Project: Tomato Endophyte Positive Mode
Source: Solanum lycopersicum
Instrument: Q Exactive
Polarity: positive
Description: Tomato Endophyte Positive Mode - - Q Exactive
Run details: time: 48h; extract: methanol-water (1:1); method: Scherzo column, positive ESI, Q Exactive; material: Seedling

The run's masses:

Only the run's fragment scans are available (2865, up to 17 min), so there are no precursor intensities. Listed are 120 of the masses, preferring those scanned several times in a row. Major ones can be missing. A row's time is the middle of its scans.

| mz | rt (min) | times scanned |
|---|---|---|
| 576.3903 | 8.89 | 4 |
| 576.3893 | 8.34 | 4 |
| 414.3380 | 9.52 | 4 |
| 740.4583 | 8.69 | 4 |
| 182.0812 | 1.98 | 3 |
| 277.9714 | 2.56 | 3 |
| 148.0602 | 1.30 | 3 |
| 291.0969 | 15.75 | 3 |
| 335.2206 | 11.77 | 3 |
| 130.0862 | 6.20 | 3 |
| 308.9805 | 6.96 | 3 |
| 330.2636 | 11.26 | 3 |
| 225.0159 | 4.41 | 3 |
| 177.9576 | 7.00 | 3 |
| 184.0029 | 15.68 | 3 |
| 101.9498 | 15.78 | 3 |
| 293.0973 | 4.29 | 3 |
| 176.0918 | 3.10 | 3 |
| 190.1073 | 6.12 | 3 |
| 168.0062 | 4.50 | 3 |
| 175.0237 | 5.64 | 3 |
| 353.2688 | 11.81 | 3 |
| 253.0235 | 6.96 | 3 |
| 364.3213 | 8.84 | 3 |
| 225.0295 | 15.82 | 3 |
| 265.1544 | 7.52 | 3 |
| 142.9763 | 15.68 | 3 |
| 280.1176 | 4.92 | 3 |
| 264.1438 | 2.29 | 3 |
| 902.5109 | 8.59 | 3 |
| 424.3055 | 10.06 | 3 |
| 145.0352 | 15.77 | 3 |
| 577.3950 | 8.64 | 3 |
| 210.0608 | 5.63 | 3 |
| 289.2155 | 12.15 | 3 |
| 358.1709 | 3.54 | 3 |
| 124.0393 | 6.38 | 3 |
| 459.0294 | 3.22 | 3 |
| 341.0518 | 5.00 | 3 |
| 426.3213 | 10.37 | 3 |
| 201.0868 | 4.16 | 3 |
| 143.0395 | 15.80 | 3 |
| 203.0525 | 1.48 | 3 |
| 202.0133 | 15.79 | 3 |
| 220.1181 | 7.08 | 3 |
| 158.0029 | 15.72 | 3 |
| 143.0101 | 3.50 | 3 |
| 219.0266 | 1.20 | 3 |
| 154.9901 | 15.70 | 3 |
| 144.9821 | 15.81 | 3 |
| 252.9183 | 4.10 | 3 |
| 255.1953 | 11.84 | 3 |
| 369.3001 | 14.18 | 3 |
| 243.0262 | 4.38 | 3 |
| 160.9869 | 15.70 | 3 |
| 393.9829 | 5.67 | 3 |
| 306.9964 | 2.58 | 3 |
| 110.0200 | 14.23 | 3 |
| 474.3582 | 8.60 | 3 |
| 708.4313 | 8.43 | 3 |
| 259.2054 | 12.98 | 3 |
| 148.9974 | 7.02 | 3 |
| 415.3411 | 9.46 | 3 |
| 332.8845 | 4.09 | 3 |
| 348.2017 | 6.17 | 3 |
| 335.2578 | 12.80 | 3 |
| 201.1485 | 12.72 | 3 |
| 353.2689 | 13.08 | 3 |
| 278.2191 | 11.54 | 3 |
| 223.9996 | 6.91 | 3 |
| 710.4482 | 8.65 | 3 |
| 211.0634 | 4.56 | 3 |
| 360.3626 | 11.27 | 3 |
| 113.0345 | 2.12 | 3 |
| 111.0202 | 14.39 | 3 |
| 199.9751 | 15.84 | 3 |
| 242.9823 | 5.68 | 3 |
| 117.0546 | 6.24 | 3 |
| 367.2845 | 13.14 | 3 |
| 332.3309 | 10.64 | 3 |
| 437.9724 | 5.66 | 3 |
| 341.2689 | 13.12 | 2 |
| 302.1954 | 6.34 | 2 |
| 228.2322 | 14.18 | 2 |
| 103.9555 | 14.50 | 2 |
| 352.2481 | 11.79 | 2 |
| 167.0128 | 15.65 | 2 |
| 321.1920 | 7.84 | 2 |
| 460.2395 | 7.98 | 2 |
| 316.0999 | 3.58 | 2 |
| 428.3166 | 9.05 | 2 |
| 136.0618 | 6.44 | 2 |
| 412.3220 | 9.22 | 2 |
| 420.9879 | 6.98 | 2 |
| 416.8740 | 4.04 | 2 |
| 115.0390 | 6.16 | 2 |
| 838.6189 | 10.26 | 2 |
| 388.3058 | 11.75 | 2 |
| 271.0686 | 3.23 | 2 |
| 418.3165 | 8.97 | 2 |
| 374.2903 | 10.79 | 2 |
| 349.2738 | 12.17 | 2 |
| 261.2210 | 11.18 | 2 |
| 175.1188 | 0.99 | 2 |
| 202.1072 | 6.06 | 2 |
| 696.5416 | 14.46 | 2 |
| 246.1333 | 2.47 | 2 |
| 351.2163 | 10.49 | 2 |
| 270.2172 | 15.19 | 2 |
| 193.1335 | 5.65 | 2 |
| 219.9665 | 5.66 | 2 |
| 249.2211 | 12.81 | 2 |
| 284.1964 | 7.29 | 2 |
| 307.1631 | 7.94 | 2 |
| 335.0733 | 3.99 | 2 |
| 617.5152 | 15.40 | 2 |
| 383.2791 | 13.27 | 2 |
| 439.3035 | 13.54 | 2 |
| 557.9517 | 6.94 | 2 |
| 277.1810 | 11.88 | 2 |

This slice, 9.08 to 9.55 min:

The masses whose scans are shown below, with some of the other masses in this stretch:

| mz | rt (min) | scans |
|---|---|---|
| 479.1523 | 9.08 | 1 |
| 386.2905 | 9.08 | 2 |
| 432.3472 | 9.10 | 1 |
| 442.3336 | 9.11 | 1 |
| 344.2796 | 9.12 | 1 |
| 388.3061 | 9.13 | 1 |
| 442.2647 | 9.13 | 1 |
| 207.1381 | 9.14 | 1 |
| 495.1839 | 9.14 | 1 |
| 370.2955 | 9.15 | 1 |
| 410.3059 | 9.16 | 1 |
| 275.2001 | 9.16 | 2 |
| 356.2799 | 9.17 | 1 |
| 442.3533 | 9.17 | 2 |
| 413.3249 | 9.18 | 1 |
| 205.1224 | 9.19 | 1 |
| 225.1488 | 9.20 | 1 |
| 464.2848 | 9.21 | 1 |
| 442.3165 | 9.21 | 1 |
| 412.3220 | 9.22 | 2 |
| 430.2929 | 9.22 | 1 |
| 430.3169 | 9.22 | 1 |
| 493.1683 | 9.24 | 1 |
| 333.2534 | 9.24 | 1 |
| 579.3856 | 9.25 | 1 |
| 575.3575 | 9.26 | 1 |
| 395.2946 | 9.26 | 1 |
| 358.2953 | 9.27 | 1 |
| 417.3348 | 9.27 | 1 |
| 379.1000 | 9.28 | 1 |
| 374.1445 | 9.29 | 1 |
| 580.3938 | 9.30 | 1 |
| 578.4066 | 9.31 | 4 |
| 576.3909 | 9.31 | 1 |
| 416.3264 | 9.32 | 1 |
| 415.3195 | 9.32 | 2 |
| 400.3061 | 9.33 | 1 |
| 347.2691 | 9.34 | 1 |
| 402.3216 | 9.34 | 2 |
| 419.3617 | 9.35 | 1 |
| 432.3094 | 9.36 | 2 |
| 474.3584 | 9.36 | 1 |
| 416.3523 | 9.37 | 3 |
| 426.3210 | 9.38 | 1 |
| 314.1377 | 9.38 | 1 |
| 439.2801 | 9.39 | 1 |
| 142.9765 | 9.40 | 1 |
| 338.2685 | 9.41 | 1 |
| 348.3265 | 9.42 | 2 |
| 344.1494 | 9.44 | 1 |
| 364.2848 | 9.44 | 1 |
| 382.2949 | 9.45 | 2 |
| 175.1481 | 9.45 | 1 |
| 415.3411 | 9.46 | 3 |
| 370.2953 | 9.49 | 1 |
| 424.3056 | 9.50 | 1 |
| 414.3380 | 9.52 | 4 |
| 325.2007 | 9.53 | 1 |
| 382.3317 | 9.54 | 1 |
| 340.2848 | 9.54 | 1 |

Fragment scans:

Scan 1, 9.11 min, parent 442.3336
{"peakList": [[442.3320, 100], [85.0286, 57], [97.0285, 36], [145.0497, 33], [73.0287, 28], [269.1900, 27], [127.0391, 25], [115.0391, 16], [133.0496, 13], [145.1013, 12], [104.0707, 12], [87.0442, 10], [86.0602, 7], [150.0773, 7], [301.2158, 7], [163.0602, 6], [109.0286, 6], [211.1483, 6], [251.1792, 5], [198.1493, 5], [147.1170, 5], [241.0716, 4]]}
By mass alone: 150.0773 C6H8N5+, 147.1170 C11H15+, 145.1013 C11H13+, 127.0391 C6H7O3+, 115.0391 C5H7O3+, 109.0286 C6H5O2+, 104.0707 C4H10NO2+, 97.0285 C5H5O2+, 87.0442 C4H7O2+, 86.0602 C4H8NO+, 85.0286 C4H5O2+, 73.0287 C3H5O2+.

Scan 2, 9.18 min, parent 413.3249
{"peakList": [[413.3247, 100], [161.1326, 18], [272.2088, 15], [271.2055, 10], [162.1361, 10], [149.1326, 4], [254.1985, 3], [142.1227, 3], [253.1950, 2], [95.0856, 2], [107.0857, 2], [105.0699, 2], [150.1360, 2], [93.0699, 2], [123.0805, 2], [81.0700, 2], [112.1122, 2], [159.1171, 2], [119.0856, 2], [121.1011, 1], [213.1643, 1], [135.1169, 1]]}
By mass alone: 161.1326 C12H17+, 159.1171 C12H15+, 149.1326 C11H17+, 142.1227 C8H16NO+, 135.1169 C10H15+, 123.0805 C8H11O+, 121.1011 C9H13+, 119.0856 C9H11+, 112.1122 C7H14N+, 107.0857 C8H11+, 105.0699 C8H9+, 95.0856 C7H11+, 93.0699 C7H9+, 81.0700 C6H9+.

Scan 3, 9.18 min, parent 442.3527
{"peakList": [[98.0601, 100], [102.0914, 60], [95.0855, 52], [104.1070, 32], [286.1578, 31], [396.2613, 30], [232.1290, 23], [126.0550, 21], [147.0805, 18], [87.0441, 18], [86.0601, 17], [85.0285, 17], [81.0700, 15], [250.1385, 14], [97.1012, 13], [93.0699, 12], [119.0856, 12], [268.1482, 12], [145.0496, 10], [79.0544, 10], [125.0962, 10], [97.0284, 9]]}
Ion formula probably C25H48NO5+. This scan alone may not settle the call.
Fragment ions: m/z 147.0805 C10H11O+; m/z 145.0496 C6H9O4+; m/z 126.0550 C6H8NO2+; m/z 125.0962 C8H13O+; m/z 119.0856 C9H11+; m/z 104.1070 C5H14NO+; m/z 102.0914 C5H12NO+; m/z 98.0601 C5H8NO+; m/z 97.1012 C7H13+; m/z 97.0284 C5H5O2+; m/z 95.0855 C7H11+; m/z 93.0699 C7H9+; m/z 87.0441 C4H7O2+; m/z 86.0601 C4H8NO+; m/z 85.0285 C4H5O2+; m/z 81.0700 C6H9+; m/z 79.0544 C6H7+

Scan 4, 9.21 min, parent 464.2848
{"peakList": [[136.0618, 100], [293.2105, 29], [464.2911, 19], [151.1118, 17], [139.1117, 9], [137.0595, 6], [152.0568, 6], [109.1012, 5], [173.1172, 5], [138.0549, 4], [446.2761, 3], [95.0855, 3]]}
Likely formula C23H37N5O5 ([M+H]+, ion C23H38N5O5+).
Fragment ions: m/z 464.2911 precursor; m/z 293.2105 C18H29O3+; m/z 173.1172 C9H17O3+; m/z 152.0568 C5H6N5O+; m/z 151.1118 C10H15O+; m/z 139.1117 C9H15O+; m/z 137.0595 C8H9O2+; m/z 136.0618 C5H6N5+; m/z 109.1012 C8H13+

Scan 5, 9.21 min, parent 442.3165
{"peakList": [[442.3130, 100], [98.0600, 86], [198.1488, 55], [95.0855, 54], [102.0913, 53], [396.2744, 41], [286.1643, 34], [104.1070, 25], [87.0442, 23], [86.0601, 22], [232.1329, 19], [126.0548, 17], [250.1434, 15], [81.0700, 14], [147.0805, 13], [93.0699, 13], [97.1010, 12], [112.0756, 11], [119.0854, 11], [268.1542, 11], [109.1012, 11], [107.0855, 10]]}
Formula candidates: C24H44NO6+ 0.85. If C24H44NO6+: fragment formulas: 396.2744 C22H38NO5+, 286.1643 C14H24NO5+, 268.1542 C14H22NO4+, 232.1329 C14H18NO2+, 198.1488 C11H20NO2+, 147.0805 C10H11O+, 119.0854 C9H11+, 109.1012 C8H13+, 107.0855 C8H11+, 97.1010 C7H13+, 95.0855 C7H11+, 93.0699 C7H9+, 87.0442 C4H7O2+, 81.0700 C6H9+. Neutral losses: C2H6O to 396.2744.

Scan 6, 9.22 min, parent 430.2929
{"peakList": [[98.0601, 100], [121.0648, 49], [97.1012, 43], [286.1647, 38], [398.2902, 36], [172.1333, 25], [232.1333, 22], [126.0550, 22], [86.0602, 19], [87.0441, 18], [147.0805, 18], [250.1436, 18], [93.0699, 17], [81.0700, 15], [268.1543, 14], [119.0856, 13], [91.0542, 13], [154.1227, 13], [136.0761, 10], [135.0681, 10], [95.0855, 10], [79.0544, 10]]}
Ion formula probably C26H40NO4+.
Fragment ions: m/z 268.1543 C14H22NO4+; m/z 250.1436 C14H20NO3+; m/z 232.1333 C14H18NO2+; m/z 172.1333 C9H18NO2+; m/z 154.1227 C9H16NO+; m/z 147.0805 C10H11O+; m/z 136.0761 C8H10NO+; m/z 135.0681 C8H9NO+•; m/z 126.0550 C6H8NO2+; m/z 121.0648 C8H9O+; m/z 119.0856 C9H11+; m/z 98.0601 C5H8NO+; m/z 97.1012 C7H13+; m/z 95.0855 C7H11+; m/z 93.0699 C7H9+; m/z 91.0542 C7H7+; m/z 87.0441 C4H7O2+; m/z 86.0602 C4H8NO+; m/z 81.0700 C6H9+; m/z 79.0544 C6H7+

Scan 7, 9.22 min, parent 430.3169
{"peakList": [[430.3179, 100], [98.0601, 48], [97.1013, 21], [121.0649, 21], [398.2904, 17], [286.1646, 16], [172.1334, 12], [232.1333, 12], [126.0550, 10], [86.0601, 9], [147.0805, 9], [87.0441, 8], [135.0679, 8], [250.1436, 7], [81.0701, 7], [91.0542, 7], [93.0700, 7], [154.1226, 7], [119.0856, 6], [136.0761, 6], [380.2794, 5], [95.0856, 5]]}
Formula candidates: C23H44NO6+ 0.65. If C23H44NO6+: fragments: 398.2904 C22H40NO5+, 380.2794 C22H38NO4+, 286.1646 C14H24NO5+, 232.1333 C14H18NO2+, 172.1334 C9H18NO2+, 154.1226 C9H16NO+, 147.0805 C10H11O+, 136.0761 C8H10NO+, 126.0550 C6H8NO2+, 121.0649 C8H9O+, 119.0856 C9H11+, 98.0601 C5H8NO+, 97.1013 C7H13+, 95.0856 C7H11+, 93.0700 C7H9+, 91.0542 C7H7+, 87.0441 C4H7O2+, 86.0601 C4H8NO+, 81.0701 C6H9+. Neutral losses: CH4O to 398.2904.

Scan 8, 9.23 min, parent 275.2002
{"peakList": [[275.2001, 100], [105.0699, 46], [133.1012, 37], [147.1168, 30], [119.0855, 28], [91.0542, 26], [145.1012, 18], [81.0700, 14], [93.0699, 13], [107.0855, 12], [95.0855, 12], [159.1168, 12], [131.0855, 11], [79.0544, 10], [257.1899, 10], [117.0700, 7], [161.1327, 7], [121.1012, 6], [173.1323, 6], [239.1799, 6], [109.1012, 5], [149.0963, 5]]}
Ion formula C18H27O2+; adduct and structure open.
Fragment ions: m/z 275.2001 precursor; m/z 257.1899 C18H25O+ loss of H2O; m/z 239.1799 C18H23+ loss of 2 H2O; m/z 173.1323 C13H17+; m/z 161.1327 C12H17+; m/z 159.1168 C12H15+; m/z 149.0963 C10H13O+; m/z 147.1168 C11H15+; m/z 145.1012 C11H13+; m/z 133.1012 C10H13+; m/z 131.0855 C10H11+; m/z 121.1012 C9H13+; m/z 119.0855 C9H11+; m/z 117.0700 C9H9+; m/z 109.1012 C8H13+; m/z 107.0855 C8H11+; m/z 105.0699 C8H9+; m/z 95.0855 C7H11+; m/z 93.0699 C7H9+; m/z 91.0542 C7H7+; m/z 81.0700 C6H9+; m/z 79.0544 C6H7+

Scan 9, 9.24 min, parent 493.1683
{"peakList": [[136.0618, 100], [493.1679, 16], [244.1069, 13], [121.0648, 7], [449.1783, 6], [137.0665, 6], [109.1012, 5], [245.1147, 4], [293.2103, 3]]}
Ion formula probably C22H30NaO11+. Much of the strong signal is not assigned to this ion.

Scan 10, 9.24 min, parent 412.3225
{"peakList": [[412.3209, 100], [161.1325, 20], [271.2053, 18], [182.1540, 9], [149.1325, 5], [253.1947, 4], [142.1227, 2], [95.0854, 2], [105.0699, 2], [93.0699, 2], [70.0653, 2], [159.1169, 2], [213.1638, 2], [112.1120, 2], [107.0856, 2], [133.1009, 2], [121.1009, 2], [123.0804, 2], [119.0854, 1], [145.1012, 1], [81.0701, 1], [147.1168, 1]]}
Ion formula C27H42NO2+; adduct and structure open.
Fragment ions: m/z 412.3209 precursor; m/z 271.2053 C19H27O+; m/z 253.1947 C19H25+; m/z 213.1638 C16H21+; m/z 182.1540 C11H20NO+; m/z 161.1325 C12H17+; m/z 159.1169 C12H15+; m/z 149.1325 C11H17+; m/z 147.1168 C11H15+; m/z 145.1012 C11H13+; m/z 142.1227 C8H16NO+; m/z 133.1009 C10H13+; m/z 123.0804 C8H11O+; m/z 121.1009 C9H13+; m/z 119.0854 C9H11+; m/z 112.1120 C7H14N+; m/z 107.0856 C8H11+; m/z 105.0699 C8H9+; m/z 95.0854 C7H11+; m/z 93.0699 C7H9+; m/z 81.0701 C6H9+; m/z 70.0653 C4H8N+

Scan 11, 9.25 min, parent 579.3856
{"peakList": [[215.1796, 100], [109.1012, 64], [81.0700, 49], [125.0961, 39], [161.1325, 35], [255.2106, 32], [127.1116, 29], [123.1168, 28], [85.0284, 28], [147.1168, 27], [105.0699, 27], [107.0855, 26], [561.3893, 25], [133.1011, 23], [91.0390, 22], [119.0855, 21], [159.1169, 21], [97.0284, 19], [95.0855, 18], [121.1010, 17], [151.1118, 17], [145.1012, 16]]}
Formula candidates: C28H55N2O10+ 0.12. By mass alone: 161.1325 C12H17+, 159.1169 C12H15+, 151.1118 C10H15O+, 147.1168 C11H15+, 145.1012 C11H13+, 133.1011 C10H13+, 127.1116 C8H15O+, 125.0961 C8H13O+, 123.1168 C9H15+, 121.1010 C9H13+, 119.0855 C9H11+, 109.1012 C8H13+, 107.0855 C8H11+, 105.0699 C8H9+, 97.0284 C5H5O2+, 95.0855 C7H11+, 91.0390 C3H7O3+, 85.0284 C4H5O2+, 81.0700 C6H9+.

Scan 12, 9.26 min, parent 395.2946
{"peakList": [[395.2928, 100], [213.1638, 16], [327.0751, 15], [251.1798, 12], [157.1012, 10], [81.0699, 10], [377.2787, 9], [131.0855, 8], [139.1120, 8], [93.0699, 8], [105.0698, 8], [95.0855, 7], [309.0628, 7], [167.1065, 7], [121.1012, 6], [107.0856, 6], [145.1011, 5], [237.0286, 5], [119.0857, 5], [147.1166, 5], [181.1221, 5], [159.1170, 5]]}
By mass alone: 159.1170 C12H15+, 157.1012 C12H13+, 147.1166 C11H15+, 145.1011 C11H13+, 139.1120 C9H15O+, 131.0855 C10H11+, 121.1012 C9H13+, 119.0857 C9H11+, 107.0856 C8H11+, 105.0698 C8H9+, 95.0855 C7H11+, 93.0699 C7H9+, 81.0699 C6H9+.

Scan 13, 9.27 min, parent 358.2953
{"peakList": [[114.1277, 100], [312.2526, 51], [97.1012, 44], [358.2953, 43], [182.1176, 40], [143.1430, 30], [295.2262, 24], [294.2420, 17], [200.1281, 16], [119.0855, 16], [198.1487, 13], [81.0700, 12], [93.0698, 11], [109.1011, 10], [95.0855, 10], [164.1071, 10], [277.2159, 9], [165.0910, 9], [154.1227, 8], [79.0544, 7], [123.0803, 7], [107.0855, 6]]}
Ion formula C20H40NO4+; adduct and structure open. This scan alone may not settle the call.
Fragment ions: m/z 358.2953 precursor; m/z 312.2526 C18H34NO3+ loss of C2H6O; m/z 295.2262 C18H31O3+; m/z 294.2420 C18H32NO2+; m/z 277.2159 C18H29O2+; m/z 200.1281 C10H18NO3+; m/z 198.1487 C11H20NO2+; m/z 182.1176 C10H16NO2+; m/z 165.0910 C10H13O2+; m/z 164.1071 C10H14NO+; m/z 154.1227 C9H16NO+; m/z 143.1430 C9H19O+; m/z 123.0803 C8H11O+; m/z 119.0855 C9H11+; m/z 114.1277 C7H16N+; m/z 109.1011 C8H13+; m/z 107.0855 C8H11+; m/z 97.1012 C7H13+; m/z 95.0855 C7H11+; m/z 93.0698 C7H9+; m/z 81.0700 C6H9+; m/z 79.0544 C6H7+

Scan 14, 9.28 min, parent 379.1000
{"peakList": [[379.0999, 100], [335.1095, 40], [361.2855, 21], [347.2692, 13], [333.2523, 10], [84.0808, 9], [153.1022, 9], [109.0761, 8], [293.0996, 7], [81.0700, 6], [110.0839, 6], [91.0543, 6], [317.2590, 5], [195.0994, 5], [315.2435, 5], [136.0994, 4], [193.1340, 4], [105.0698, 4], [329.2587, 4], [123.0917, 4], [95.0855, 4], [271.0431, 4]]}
Neutral losses: CO2 to 335.1095, C3H2O3 to 293.0996. By mass alone: 153.1022 C8H13N2O+, 123.0917 C7H11N2+, 109.0761 C6H9N2+, 105.0698 C8H9+, 95.0855 C7H11+, 91.0543 C7H7+, 84.0808 C5H10N+, 81.0700 C6H9+. Often a marker: 84.0808 (lysine or pipecolate immonium); isomers are possible.

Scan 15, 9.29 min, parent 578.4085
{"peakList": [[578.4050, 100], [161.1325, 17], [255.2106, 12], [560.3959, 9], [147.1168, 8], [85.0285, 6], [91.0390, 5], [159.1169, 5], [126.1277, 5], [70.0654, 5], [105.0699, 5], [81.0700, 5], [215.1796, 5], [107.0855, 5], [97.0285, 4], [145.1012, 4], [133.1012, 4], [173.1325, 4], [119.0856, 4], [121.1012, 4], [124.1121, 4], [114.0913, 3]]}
Likely formula C33H55NO7 ([M+H]+, ion C33H56NO7+).
Candidates for C33H55NO7 [M+H]+, with the chance of each: CC1CCC2(NC1)OC1CC3C4CCC5CC(OC6OC(CO)C(O)C(O)C6O)CCC5(C)C4CCC3(C)C1C2C (46%); not listed (54%)
Fragment ions: m/z 578.4050 precursor; m/z 560.3959 C33H54NO6+ loss of H2O; m/z 255.2106 C19H27+; m/z 215.1796 C16H23+; m/z 173.1325 C13H17+; m/z 161.1325 C12H17+; m/z 159.1169 C12H15+; m/z 147.1168 C11H15+; m/z 145.1012 C11H13+; m/z 133.1012 C10H13+; m/z 126.1277 C8H16N+; m/z 124.1121 C8H14N+; m/z 121.1012 C9H13+; m/z 119.0856 C9H11+; m/z 114.0913 C6H12NO+; m/z 107.0855 C8H11+; m/z 105.0699 C8H9+; m/z 97.0285 C5H5O2+; m/z 91.0390 C3H7O3+; m/z 85.0285 C4H5O2+; m/z 81.0700 C6H9+; m/z 70.0654 C4H8N+

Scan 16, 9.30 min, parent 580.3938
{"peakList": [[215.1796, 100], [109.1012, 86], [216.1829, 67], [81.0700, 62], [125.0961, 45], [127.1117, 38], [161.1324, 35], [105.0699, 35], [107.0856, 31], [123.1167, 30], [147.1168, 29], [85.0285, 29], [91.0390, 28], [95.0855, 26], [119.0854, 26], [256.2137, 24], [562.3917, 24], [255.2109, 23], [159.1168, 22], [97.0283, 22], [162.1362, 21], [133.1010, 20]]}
Formula candidates: C31H54N3O7+ 0.12. By mass alone: 161.1324 C12H17+, 159.1168 C12H15+, 147.1168 C11H15+, 133.1010 C10H13+, 127.1117 C8H15O+, 125.0961 C8H13O+, 123.1167 C9H15+, 119.0854 C9H11+, 109.1012 C8H13+, 107.0856 C8H11+, 105.0699 C8H9+, 97.0283 C5H5O2+, 95.0855 C7H11+, 91.0390 C3H7O3+, 85.0285 C4H5O2+, 81.0700 C6H9+.

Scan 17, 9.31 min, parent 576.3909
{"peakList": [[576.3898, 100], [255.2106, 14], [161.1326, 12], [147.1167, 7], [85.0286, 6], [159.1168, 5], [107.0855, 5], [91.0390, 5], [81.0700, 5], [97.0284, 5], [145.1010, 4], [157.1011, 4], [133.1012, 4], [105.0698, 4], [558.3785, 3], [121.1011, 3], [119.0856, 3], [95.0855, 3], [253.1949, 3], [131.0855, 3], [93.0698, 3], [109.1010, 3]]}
Likely formula C33H53NO7 ([M+H]+, ion C33H54NO7+).
Fragment ions: m/z 576.3898 precursor; m/z 558.3785 C33H52NO6+ loss of H2O; m/z 255.2106 C19H27+; m/z 253.1949 C19H25+; m/z 161.1326 C12H17+; m/z 159.1168 C12H15+; m/z 157.1011 C12H13+; m/z 147.1167 C11H15+; m/z 145.1010 C11H13+; m/z 133.1012 C10H13+; m/z 131.0855 C10H11+; m/z 121.1011 C9H13+; m/z 119.0856 C9H11+; m/z 109.1010 C8H13+; m/z 107.0855 C8H11+; m/z 105.0698 C8H9+; m/z 97.0284 C5H5O2+; m/z 95.0855 C7H11+; m/z 93.0698 C7H9+; m/z 91.0390 C3H7O3+; m/z 85.0286 C4H5O2+; m/z 81.0700 C6H9+

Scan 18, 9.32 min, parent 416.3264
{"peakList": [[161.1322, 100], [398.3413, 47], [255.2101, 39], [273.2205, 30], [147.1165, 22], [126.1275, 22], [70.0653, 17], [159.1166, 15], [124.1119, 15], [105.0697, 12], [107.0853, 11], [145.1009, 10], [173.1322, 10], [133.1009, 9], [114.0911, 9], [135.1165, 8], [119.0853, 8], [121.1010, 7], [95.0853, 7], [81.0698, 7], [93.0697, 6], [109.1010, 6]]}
By mass alone: 173.1322 C13H17+, 161.1322 C12H17+, 159.1166 C12H15+, 147.1165 C11H15+, 145.1009 C11H13+, 135.1165 C10H15+, 133.1009 C10H13+, 126.1275 C8H16N+, 124.1119 C8H14N+, 121.1010 C9H13+, 119.0853 C9H11+, 109.1010 C8H13+, 107.0853 C8H11+, 105.0697 C8H9+, 95.0853 C7H11+, 93.0697 C7H9+, 81.0698 C6H9+, 70.0653 C4H8N+. Often a marker: 70.0653 (proline immonium); isomers are possible.

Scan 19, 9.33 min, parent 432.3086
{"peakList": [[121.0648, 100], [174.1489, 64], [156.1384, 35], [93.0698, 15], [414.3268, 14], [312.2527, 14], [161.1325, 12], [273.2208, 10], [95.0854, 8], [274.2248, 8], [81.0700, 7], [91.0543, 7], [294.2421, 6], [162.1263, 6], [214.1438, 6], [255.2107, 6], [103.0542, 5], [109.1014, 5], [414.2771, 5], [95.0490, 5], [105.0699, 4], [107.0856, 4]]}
Formula candidates: C26H42NO4+ 0.25. By mass alone: 174.1489 C9H20NO2+, 161.1325 C12H17+, 156.1384 C9H18NO+, 121.0648 C8H9O+, 109.1014 C8H13+, 103.0542 C8H7+, 95.0854 C7H11+, 93.0698 C7H9+, 91.0543 C7H7+, 81.0700 C6H9+.

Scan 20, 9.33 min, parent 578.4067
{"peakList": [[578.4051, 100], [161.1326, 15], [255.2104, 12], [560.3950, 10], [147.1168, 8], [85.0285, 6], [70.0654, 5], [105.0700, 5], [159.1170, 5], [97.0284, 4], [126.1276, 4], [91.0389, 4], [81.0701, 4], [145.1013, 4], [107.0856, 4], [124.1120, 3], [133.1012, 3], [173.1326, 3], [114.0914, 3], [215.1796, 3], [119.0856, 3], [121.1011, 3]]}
Likely formula C33H55NO7 ([M+H]+, ion C33H56NO7+).
Candidates for C33H55NO7 [M+H]+, with the chance of each: CC1CCC2(NC1)OC1CC3C4CCC5CC(OC6OC(CO)C(O)C(O)C6O)CCC5(C)C4CCC3(C)C1C2C (46%); not listed (54%)
Fragment ions: m/z 578.4051 precursor; m/z 560.3950 C33H54NO6+ loss of H2O; m/z 255.2104 C19H27+; m/z 215.1796 C16H23+; m/z 173.1326 C13H17+; m/z 161.1326 C12H17+; m/z 159.1170 C12H15+; m/z 147.1168 C11H15+; m/z 145.1013 C11H13+; m/z 133.1012 C10H13+; m/z 126.1276 C8H16N+; m/z 124.1120 C8H14N+; m/z 121.1011 C9H13+; m/z 119.0856 C9H11+; m/z 114.0914 C6H12NO+; m/z 107.0856 C8H11+; m/z 105.0700 C8H9+; m/z 97.0284 C5H5O2+; m/z 91.0389 C3H7O3+; m/z 85.0285 C4H5O2+; m/z 81.0701 C6H9+; m/z 70.0654 C4H8N+

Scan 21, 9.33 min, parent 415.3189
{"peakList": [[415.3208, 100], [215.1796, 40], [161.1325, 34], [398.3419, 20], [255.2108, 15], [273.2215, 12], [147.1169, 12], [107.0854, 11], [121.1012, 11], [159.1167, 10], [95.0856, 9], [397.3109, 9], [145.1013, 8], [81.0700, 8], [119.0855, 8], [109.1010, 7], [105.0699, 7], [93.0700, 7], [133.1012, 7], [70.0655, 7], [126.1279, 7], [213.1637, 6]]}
By mass alone: 161.1325 C12H17+, 159.1167 C12H15+, 147.1169 C11H15+, 145.1013 C11H13+, 133.1012 C10H13+, 126.1279 C8H16N+, 121.1012 C9H13+, 119.0855 C9H11+, 109.1010 C8H13+, 107.0854 C8H11+, 105.0699 C8H9+, 95.0856 C7H11+, 93.0700 C7H9+, 81.0700 C6H9+, 70.0655 C4H8N+. Often a marker: 70.0655 (proline immonium); isomers are possible.

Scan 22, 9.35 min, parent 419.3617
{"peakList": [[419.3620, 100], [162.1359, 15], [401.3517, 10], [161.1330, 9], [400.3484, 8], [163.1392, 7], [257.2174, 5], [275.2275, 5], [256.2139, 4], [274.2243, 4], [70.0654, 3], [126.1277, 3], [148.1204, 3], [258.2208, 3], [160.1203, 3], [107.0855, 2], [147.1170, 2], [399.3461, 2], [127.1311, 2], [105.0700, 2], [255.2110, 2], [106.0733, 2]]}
Formula candidates: C26H47N2O2+ 0.84. Top candidate: [M+H]+ of C26H46N2O2. If C26H47N2O2+: fragments: 401.3517 C26H45N2O+, 258.2208 C18H28N+, 161.1330 C12H17+, 147.1170 C11H15+, 126.1277 C8H16N+, 107.0855 C8H11+, 105.0700 C8H9+, 70.0654 C4H8N+. Neutral losses: H2O to 401.3517.

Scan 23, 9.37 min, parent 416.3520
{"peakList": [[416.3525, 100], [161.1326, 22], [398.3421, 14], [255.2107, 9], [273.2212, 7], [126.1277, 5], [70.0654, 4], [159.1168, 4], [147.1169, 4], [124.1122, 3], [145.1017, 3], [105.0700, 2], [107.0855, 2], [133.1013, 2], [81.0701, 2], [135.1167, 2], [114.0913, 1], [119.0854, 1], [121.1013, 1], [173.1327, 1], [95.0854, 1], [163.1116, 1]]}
[M+H]+, C27H45NO2, CC1CCC2(NC1)OC1CC3C4CCC5CC(O)CCC5(C)C4CCC3(C)C1C2C, Tomatidine [level 2].
Fragment ions: m/z 416.3525 precursor; m/z 398.3421 C27H44NO+ loss of H2O; m/z 273.2212 C19H29O+; m/z 255.2107 C19H27+; m/z 173.1327 C13H17+; m/z 163.1116 C11H15O+; m/z 161.1326 C12H17+; m/z 159.1168 C12H15+; m/z 147.1169 C11H15+; m/z 145.1017 C11H13+; m/z 135.1167 C10H15+; m/z 133.1013 C10H13+; m/z 126.1277 C8H16N+; m/z 124.1122 C8H14N+; m/z 121.1013 C9H13+; m/z 119.0854 C9H11+; m/z 114.0913 C6H12NO+; m/z 107.0855 C8H11+; m/z 105.0700 C8H9+; m/z 95.0854 C7H11+; m/z 81.0701 C6H9+; m/z 70.0654 C4H8N+

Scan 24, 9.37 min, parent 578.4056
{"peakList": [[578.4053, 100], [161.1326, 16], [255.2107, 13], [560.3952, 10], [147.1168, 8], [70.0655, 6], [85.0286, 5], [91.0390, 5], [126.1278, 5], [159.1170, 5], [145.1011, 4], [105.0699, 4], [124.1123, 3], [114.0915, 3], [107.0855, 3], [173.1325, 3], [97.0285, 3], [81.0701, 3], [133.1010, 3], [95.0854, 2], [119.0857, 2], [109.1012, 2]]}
Ion formula C33H56NO7+; adduct and structure open.
Fragment ions: m/z 578.4053 precursor; m/z 560.3952 C33H54NO6+ loss of H2O; m/z 255.2107 C19H27+; m/z 173.1325 C13H17+; m/z 161.1326 C12H17+; m/z 159.1170 C12H15+; m/z 147.1168 C11H15+; m/z 145.1011 C11H13+; m/z 133.1010 C10H13+; m/z 126.1278 C8H16N+; m/z 124.1123 C8H14N+; m/z 119.0857 C9H11+; m/z 114.0915 C6H12NO+; m/z 109.1012 C8H13+; m/z 107.0855 C8H11+; m/z 105.0699 C8H9+; m/z 97.0285 C5H5O2+; m/z 95.0854 C7H11+; m/z 91.0390 C3H7O3+; m/z 85.0286 C4H5O2+; m/z 81.0701 C6H9+; m/z 70.0655 C4H8N+

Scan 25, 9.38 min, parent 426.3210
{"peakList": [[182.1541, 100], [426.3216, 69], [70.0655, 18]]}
Ion formula probably C24H44NO5+.
Fragment ions: m/z 426.3216 precursor; m/z 182.1541 C11H20NO+; m/z 70.0655 C4H8N+

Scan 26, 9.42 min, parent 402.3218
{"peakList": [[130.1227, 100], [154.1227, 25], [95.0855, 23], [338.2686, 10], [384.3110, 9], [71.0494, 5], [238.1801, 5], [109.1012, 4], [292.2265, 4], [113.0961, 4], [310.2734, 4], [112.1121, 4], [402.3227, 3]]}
Likely formula C22H43NO5 ([M+H]+, ion C22H44NO5+).
Fragment ions: m/z 402.3227 precursor; m/z 384.3110 C22H42NO4+ loss of H2O; m/z 338.2686 C20H36NO3+; m/z 154.1227 C9H16NO+; m/z 130.1227 C7H16NO+; m/z 109.1012 C8H13+; m/z 95.0855 C7H11+; m/z 71.0494 C4H7O+

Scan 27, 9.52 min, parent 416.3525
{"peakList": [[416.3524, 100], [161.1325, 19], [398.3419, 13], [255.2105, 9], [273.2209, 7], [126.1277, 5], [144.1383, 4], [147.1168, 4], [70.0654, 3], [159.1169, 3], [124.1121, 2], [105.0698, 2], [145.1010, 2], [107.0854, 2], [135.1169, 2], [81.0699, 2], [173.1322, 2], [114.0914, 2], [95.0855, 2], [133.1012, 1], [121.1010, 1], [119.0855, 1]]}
[M+H]+ of Tomatidine (C27H45NO2); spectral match. CC1CCC2(NC1)OC1CC3C4CCC5CC(O)CCC5(C)C4CCC3(C)C1C2C.
Fragment ions: m/z 416.3524 precursor; m/z 398.3419 C27H44NO+ loss of H2O; m/z 273.2209 C19H29O+; m/z 255.2105 C19H27+; m/z 173.1322 C13H17+; m/z 161.1325 C12H17+; m/z 159.1169 C12H15+; m/z 147.1168 C11H15+; m/z 145.1010 C11H13+; m/z 135.1169 C10H15+; m/z 133.1012 C10H13+; m/z 126.1277 C8H16N+; m/z 124.1121 C8H14N+; m/z 121.1010 C9H13+; m/z 119.0855 C9H11+; m/z 114.0914 C6H12NO+; m/z 107.0854 C8H11+; m/z 105.0698 C8H9+; m/z 95.0855 C7H11+; m/z 81.0699 C6H9+; m/z 70.0654 C4H8N+

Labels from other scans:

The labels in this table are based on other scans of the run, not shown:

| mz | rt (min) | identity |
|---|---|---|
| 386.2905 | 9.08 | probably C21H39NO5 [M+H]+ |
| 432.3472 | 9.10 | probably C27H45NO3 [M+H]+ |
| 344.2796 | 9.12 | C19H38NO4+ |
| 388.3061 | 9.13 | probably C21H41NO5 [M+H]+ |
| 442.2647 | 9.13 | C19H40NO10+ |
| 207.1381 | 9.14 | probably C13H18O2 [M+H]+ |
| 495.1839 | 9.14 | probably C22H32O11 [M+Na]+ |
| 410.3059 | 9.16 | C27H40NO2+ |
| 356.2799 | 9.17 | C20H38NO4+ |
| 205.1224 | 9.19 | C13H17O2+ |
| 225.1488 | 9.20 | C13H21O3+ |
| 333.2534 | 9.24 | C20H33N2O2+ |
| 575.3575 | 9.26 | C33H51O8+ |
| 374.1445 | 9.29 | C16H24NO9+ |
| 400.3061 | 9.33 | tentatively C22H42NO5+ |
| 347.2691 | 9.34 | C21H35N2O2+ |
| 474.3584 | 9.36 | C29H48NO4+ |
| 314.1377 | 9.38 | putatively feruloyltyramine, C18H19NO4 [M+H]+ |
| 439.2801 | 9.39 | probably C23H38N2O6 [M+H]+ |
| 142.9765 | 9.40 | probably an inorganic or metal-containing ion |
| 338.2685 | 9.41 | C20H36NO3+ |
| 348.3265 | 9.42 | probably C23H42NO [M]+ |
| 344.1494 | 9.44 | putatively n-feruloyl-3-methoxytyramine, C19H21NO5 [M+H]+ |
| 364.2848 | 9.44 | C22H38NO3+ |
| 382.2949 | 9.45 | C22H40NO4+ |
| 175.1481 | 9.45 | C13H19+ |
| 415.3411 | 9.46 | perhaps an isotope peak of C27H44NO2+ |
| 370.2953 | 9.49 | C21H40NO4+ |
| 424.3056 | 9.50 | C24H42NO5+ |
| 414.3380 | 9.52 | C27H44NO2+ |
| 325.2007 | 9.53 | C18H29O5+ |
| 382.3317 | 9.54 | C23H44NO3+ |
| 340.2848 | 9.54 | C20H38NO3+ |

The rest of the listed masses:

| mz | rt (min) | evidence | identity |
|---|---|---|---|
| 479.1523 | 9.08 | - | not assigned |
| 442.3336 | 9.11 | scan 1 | not assigned |
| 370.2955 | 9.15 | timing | probably [M+H-H2O]+ of the molecule that gives 388.3061 (C21H41NO5) |
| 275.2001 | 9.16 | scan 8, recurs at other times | C18H27O2+ (perhaps background, or a peak's tail) |
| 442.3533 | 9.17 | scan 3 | tentatively C25H48NO5+ |
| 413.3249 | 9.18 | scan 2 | not assigned |
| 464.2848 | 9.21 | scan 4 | probably C23H37N5O5 [M+H]+ |
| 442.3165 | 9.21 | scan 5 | not assigned |
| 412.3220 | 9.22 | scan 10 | C27H42NO2+ |
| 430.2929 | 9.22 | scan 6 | tentatively C26H40NO4+ |
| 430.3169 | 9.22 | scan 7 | not assigned |
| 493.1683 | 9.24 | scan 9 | tentatively C22H30NaO11+ (the spectrum may be mixed) |
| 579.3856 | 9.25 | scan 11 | not assigned |
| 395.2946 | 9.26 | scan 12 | not assigned |
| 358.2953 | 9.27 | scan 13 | probably C20H40NO4+ |
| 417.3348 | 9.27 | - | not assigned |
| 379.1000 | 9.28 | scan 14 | not assigned |
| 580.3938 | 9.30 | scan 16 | not assigned |
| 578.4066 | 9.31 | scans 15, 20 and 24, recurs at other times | probably C33H55NO7 [M+H]+ (perhaps background, or a peak's tail) |
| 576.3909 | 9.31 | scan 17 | probably C33H53NO7 [M+H]+ |
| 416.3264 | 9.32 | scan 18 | not assigned |
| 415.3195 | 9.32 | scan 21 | not assigned |
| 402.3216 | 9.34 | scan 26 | probably C22H43NO5 [M+H]+ |
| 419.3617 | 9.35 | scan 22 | not assigned |
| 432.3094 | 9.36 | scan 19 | not assigned |
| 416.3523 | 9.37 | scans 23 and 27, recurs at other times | putatively Tomatidine, C27H45NO2 [M+H]+ (perhaps background, or a peak's tail) |
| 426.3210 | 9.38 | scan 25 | tentatively C24H44NO5+ |

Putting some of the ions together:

- At 9.13 min, 2 masses probably come from one molecule, C21H41NO5: 388.3061 [M+H]+ and 370.2955 [M+H-H2O]+.